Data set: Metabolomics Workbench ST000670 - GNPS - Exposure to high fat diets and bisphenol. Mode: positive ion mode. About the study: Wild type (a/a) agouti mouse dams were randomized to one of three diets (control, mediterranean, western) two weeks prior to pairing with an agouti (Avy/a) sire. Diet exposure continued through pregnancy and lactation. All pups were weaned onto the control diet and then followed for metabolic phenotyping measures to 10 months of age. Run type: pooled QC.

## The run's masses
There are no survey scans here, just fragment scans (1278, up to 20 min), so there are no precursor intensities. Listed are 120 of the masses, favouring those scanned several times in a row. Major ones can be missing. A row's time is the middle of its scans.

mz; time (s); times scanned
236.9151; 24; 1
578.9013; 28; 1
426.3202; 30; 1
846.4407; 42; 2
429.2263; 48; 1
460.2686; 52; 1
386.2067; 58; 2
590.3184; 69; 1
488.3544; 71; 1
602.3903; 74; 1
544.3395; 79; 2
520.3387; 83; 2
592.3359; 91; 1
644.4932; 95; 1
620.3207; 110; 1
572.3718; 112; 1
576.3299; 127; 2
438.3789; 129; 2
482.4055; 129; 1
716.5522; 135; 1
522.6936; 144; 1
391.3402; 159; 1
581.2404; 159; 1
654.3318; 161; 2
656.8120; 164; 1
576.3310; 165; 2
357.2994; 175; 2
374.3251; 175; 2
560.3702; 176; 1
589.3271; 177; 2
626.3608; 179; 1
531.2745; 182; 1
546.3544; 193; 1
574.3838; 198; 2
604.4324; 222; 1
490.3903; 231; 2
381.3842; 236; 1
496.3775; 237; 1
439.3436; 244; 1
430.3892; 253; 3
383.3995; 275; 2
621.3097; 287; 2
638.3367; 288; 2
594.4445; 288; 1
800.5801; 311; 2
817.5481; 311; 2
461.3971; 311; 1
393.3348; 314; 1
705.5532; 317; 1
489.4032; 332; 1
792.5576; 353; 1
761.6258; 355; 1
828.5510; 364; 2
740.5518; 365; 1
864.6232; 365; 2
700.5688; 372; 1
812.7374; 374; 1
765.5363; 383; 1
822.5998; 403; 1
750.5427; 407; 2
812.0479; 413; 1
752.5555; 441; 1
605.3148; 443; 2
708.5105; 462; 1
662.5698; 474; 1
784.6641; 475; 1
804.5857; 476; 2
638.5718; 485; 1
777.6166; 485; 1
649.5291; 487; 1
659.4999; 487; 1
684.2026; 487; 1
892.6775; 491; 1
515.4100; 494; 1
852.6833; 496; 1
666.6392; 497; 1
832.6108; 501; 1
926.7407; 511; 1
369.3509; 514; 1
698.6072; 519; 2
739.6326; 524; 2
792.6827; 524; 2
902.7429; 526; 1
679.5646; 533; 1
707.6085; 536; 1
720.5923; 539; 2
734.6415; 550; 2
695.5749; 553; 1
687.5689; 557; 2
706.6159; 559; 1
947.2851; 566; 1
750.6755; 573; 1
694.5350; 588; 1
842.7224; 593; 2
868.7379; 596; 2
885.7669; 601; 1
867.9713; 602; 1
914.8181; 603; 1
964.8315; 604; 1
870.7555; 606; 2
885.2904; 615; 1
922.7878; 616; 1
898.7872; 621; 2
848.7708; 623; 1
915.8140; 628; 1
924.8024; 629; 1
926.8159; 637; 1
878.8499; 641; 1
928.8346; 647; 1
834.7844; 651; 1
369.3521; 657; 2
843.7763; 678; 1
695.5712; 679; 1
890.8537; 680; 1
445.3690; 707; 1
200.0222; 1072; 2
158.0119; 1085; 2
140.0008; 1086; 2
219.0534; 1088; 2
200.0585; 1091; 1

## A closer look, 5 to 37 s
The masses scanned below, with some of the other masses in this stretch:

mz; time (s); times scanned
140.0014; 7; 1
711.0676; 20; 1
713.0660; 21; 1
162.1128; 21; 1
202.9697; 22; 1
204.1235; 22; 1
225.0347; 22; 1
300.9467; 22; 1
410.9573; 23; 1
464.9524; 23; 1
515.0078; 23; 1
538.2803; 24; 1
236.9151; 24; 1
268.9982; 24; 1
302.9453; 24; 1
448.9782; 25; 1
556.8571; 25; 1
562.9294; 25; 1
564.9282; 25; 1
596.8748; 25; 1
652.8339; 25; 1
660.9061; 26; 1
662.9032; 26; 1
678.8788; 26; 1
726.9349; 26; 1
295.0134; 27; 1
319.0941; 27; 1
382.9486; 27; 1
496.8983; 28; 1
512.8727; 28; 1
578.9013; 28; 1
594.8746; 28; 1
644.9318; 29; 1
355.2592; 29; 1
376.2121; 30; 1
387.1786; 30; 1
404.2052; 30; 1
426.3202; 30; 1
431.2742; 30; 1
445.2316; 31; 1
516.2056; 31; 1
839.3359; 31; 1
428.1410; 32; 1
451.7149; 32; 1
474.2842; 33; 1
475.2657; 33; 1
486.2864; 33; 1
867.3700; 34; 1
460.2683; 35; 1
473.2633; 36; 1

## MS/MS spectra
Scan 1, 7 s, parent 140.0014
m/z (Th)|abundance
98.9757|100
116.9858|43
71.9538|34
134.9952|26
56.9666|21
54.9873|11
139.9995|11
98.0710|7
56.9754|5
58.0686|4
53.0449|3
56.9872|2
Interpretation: Likely inorganic or metal-containing ion. (p = 0.80)

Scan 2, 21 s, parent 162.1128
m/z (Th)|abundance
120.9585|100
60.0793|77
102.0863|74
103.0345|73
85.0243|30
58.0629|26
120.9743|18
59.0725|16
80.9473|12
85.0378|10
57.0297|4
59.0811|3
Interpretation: Ion formula C7H16NO3+; adduct and structure open.

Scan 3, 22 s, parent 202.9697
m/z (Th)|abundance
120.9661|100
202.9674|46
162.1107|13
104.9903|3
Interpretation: Likely salt cluster ion: C2H6O6PNa2+. (p = 0.97)

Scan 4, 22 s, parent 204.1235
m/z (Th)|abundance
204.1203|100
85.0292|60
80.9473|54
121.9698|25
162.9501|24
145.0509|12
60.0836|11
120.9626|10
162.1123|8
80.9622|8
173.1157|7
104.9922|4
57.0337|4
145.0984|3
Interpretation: Neutral losses: C2H2O to 162.1123, C3H9N to 145.0509. Low-mass fragments fit 85.0292 C4H5O2+, 57.0337 C3H5O+. No confident formula. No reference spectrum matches.

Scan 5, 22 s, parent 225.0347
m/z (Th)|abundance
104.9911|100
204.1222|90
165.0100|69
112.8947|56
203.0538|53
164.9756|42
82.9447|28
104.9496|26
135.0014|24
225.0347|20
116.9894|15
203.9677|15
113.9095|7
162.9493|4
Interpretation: Likely inorganic or metal-containing ion. This scan alone may not settle the call. (p = 0.78)

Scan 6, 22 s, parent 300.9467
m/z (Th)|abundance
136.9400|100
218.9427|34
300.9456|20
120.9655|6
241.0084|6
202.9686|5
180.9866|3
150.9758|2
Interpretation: Likely inorganic or metal-containing ion. (p = 0.80)

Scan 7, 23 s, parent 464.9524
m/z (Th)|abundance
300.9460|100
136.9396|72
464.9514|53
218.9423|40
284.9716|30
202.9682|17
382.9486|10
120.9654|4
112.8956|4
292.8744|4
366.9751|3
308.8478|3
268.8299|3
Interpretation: Likely inorganic or metal-containing ion. (p = 0.80)

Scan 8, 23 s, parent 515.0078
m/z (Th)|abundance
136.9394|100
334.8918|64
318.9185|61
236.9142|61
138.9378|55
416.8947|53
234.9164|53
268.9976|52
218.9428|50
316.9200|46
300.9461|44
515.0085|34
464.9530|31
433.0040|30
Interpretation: Likely inorganic or metal-containing ion. (p = 0.80)

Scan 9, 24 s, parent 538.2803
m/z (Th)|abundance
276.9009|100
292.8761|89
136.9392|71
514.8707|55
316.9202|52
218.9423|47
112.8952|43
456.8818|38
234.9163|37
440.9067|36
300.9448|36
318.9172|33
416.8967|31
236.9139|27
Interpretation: Tentative composition C26H45NNaO7S+. This scan alone may not settle the call. Some main peaks are unassigned, so the spectrum may be mixed.

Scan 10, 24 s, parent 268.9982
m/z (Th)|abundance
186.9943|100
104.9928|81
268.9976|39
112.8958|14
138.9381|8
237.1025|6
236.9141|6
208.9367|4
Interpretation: Likely salt cluster ion: C6H9O6Na4+. (p = 0.97)

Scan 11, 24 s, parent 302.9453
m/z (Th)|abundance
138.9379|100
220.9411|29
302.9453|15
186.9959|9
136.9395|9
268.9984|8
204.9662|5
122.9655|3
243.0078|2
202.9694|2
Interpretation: Likely inorganic or metal-containing ion. (p = 0.80)

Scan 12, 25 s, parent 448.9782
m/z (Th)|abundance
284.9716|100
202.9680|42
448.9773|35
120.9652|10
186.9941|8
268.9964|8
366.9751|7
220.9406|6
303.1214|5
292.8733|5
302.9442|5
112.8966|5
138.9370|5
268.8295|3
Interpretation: Likely inorganic or metal-containing ion. (p = 0.80)

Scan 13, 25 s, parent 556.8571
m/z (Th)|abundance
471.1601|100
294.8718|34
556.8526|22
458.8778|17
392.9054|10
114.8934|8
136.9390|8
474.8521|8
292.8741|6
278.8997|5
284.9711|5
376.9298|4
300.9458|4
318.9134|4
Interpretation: Likely inorganic or metal-containing ion. (p = 0.80)

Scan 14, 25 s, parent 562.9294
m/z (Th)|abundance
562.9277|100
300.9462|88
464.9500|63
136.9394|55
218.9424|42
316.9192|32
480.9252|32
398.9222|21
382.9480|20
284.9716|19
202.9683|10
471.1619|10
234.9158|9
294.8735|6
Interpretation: Likely inorganic or metal-containing ion. (p = 0.80)

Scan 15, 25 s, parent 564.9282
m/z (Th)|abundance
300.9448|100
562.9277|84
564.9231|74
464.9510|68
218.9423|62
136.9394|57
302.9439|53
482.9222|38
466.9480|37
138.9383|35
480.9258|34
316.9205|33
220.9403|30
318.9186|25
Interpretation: Likely inorganic or metal-containing ion. (p = 0.80)

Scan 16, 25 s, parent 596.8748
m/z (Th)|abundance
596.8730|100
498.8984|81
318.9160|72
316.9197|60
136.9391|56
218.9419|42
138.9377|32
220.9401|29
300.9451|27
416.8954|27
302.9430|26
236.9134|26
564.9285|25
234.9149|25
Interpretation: Likely inorganic or metal-containing ion. (p = 0.80)

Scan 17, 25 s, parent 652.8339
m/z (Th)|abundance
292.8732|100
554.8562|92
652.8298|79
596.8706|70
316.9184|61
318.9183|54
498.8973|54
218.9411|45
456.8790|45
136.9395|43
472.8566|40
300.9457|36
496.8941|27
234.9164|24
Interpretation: Likely inorganic or metal-containing ion. (p = 0.80)

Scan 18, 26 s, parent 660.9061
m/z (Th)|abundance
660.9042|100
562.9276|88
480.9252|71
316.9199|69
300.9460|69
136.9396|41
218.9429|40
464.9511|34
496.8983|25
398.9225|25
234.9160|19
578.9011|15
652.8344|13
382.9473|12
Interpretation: Likely inorganic or metal-containing ion. (p = 0.80)

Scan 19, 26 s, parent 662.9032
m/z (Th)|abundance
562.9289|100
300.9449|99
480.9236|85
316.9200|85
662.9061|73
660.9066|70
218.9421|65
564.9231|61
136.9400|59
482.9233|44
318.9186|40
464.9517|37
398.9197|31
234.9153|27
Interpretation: Likely inorganic or metal-containing ion. (p = 0.80)

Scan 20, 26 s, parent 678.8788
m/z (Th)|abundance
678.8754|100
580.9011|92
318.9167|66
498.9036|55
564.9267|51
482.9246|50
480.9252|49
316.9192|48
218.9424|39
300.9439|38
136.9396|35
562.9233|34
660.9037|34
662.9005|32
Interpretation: Likely inorganic or metal-containing ion. (p = 0.80)

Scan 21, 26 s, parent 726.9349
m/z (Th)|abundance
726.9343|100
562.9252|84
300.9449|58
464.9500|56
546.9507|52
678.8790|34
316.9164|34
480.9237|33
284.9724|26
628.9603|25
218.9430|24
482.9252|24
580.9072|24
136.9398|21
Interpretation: Likely salt cluster ion: C14H24O18PNa6K2+. (p = 0.91)

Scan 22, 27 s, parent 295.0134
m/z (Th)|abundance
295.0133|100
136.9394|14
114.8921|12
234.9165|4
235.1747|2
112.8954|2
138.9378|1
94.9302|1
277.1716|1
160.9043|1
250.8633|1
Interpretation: Likely inorganic or metal-containing ion. (p = 0.80)

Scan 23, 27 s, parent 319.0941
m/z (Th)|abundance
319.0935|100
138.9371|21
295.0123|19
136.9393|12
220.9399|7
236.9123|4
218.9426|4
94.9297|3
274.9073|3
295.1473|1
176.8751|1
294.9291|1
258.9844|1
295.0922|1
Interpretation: Tentative composition C15H20KO5+. Another ion of the same compound would help confirm this.

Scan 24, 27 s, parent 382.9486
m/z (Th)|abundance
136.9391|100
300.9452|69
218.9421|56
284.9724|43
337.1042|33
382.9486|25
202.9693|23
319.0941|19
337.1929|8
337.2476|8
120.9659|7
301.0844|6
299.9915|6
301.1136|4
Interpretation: Likely inorganic or metal-containing ion. (p = 0.80)

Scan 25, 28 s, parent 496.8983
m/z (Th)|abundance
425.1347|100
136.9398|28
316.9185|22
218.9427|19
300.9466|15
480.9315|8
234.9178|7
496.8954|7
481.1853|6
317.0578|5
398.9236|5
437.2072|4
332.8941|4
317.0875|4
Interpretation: Likely inorganic or metal-containing ion. (p = 0.80)

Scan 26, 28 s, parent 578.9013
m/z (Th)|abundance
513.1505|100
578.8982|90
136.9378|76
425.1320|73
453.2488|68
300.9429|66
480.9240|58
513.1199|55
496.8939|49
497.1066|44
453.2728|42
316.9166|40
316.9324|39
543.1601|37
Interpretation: Likely inorganic or metal-containing ion. This scan alone may not settle the call. (p = 0.73)

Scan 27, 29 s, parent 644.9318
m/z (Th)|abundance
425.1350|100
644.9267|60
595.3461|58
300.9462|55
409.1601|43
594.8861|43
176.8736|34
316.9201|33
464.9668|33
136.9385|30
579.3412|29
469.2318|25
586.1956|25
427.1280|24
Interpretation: Likely inorganic or metal-containing ion. This scan alone may not settle the call. (p = 0.72)

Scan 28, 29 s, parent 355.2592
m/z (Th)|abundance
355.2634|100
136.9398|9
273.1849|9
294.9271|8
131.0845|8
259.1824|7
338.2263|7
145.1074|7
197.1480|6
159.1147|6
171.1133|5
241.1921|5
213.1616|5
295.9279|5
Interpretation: Low-mass fragments fit 145.1074 C5H13N4O+. No confident formula. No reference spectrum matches.

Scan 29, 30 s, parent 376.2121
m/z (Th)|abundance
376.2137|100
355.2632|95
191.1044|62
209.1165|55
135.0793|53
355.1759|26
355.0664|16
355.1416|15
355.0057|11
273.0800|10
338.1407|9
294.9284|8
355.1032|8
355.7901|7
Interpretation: Ion formula C21H30NO5+; adduct and structure open.

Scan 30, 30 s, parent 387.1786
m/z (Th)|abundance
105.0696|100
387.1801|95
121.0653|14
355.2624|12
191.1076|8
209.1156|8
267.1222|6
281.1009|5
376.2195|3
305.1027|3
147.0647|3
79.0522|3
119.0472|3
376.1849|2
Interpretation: C22H27O6+; most likely C22H26O6 as [M+H]+. No structure assigned. (p = 0.87).
Possible structures for C22H26O6 [M+H]+ (probability):
  0.51 Cc1ccc(C2OC3COC(c4ccc(C)cc4)OC3C(C(O)CO)O2)cc1
  0.05 Cc1ccc(C2OCC(C3OC(c4ccc(C)cc4)OC3C(O)CO)O2)cc1
  0.04 Cc1ccc(C2OCC(C(O)C(O)C3COC(c4ccc(C)cc4)O3)O2)cc1
  0.40 not listed

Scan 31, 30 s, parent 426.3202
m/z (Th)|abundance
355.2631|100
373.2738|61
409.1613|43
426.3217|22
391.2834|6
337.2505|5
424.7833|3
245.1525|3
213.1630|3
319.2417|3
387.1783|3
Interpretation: Assigned product ions: 373.2738 C24H37O3+, 355.2631 C24H35O2+. [M+NH4]+ of C24H40O5; best candidate, uncertain: cholic acid, CC(CCC(=O)O)C1CCC2C3C(O)CC4CC(O)CCC4(C)C3CC(O)C12C. (p = 0.63).
Possible structures for C24H40O5 [M+NH4]+ (probability):
  0.63 cholic acid, CC(CCC(=O)O)C1CCC2C3C(O)CC4CC(O)CCC4(C)C3CC(O)C12C
  0.04 avicholic acid, CC(CCC(=O)O)C1C(O)CC2C3C(O)CC4CC(O)CCC4(C)C3CCC21C
  0.33 not listed

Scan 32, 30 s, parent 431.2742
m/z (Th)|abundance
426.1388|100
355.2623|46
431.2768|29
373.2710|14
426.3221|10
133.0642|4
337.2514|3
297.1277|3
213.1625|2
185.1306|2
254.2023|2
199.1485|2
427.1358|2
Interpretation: Appears at about the same time as scan 31, and together they fit one molecule, C24H40O5, as [M+NH4]+ there and [M+Na]+ here. The ion is then C24H40NaO5+.

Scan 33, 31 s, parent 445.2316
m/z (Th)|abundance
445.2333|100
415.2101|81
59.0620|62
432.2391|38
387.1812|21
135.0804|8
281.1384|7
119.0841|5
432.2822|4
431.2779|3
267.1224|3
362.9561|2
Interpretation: Tentative composition C24H33N2O6+. Another ion of the same compound would help confirm this.

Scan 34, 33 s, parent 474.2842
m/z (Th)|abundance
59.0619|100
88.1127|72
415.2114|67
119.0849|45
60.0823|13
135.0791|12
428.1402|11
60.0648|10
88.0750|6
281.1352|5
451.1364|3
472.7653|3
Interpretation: Neutral losses: C3H9N to 415.2114. Low-mass fragments fit 88.1127 C5H14N+, 88.0750 C4H10NO+. No confident formula. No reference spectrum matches.

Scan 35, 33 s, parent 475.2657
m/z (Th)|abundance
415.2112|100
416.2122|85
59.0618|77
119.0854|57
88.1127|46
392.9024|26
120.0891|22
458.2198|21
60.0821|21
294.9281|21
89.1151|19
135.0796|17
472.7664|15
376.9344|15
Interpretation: Low-mass fragments fit 119.0854 C9H11+, 88.1127 C5H14N+, 60.0821 C3H10N+, 59.0618 C2H7N2+. No confident formula. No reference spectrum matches.

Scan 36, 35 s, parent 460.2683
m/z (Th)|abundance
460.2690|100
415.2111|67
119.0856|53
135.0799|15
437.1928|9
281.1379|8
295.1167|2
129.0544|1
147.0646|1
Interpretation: Neutral losses: C2H7N to 415.2111. Tentative composition C26H38NO6+. (p = 0.59)

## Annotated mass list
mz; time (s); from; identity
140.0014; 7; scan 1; probably an inorganic or metal-containing ion
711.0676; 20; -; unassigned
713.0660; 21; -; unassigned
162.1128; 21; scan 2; probably C7H16NO3+
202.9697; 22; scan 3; probably a salt cluster ion
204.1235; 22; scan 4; unassigned
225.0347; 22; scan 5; probably an inorganic or metal-containing ion
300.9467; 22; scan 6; probably an inorganic or metal-containing ion
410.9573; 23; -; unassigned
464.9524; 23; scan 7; probably an inorganic or metal-containing ion
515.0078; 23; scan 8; probably an inorganic or metal-containing ion
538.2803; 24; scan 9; tentatively C26H45NNaO7S+ (the spectrum may be mixed)
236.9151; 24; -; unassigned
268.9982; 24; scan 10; probably a salt cluster ion
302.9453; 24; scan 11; probably an inorganic or metal-containing ion
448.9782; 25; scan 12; probably an inorganic or metal-containing ion
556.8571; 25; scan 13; probably an inorganic or metal-containing ion
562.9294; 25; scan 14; probably an inorganic or metal-containing ion
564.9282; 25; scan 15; probably an inorganic or metal-containing ion
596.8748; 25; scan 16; probably an inorganic or metal-containing ion
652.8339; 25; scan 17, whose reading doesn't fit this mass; unassigned
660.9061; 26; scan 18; probably an inorganic or metal-containing ion
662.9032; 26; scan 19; probably an inorganic or metal-containing ion
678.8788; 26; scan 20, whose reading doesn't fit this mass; unassigned
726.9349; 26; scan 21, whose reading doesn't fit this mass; unassigned
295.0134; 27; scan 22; probably an inorganic or metal-containing ion
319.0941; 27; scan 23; tentatively C15H20KO5+
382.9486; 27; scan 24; probably an inorganic or metal-containing ion
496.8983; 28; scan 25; probably an inorganic or metal-containing ion
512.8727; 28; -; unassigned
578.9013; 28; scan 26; probably an inorganic or metal-containing ion
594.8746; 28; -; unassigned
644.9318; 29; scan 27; probably an inorganic or metal-containing ion
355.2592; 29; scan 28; unassigned
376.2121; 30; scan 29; probably C21H30NO5+
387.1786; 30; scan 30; probably C22H26O6 [M+H]+
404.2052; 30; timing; probably [M+NH4]+ of the molecule that gives 387.1786 (C22H26O6)
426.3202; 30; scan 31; tentatively cholic acid, C24H40O5 [M+NH4]+
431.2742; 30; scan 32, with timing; probably [M+Na]+ of the molecule that gives 426.3202 (tentatively cholic acid)
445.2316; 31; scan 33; tentatively C24H33N2O6+
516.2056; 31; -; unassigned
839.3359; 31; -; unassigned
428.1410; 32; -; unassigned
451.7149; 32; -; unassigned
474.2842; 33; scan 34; unassigned
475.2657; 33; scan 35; unassigned
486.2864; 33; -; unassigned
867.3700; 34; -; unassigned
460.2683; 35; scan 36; tentatively C26H38NO6+
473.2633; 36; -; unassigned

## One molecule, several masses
- At 30 s, 2 masses probably come from one molecule, C22H26O6: 387.1786 [M+H]+ and 404.2052 [M+NH4]+.
- At 30 s, 2 masses probably come from one molecule, tentatively cholic acid (C24H40O5): 426.3202 [M+NH4]+ and 431.2742 [M+Na]+.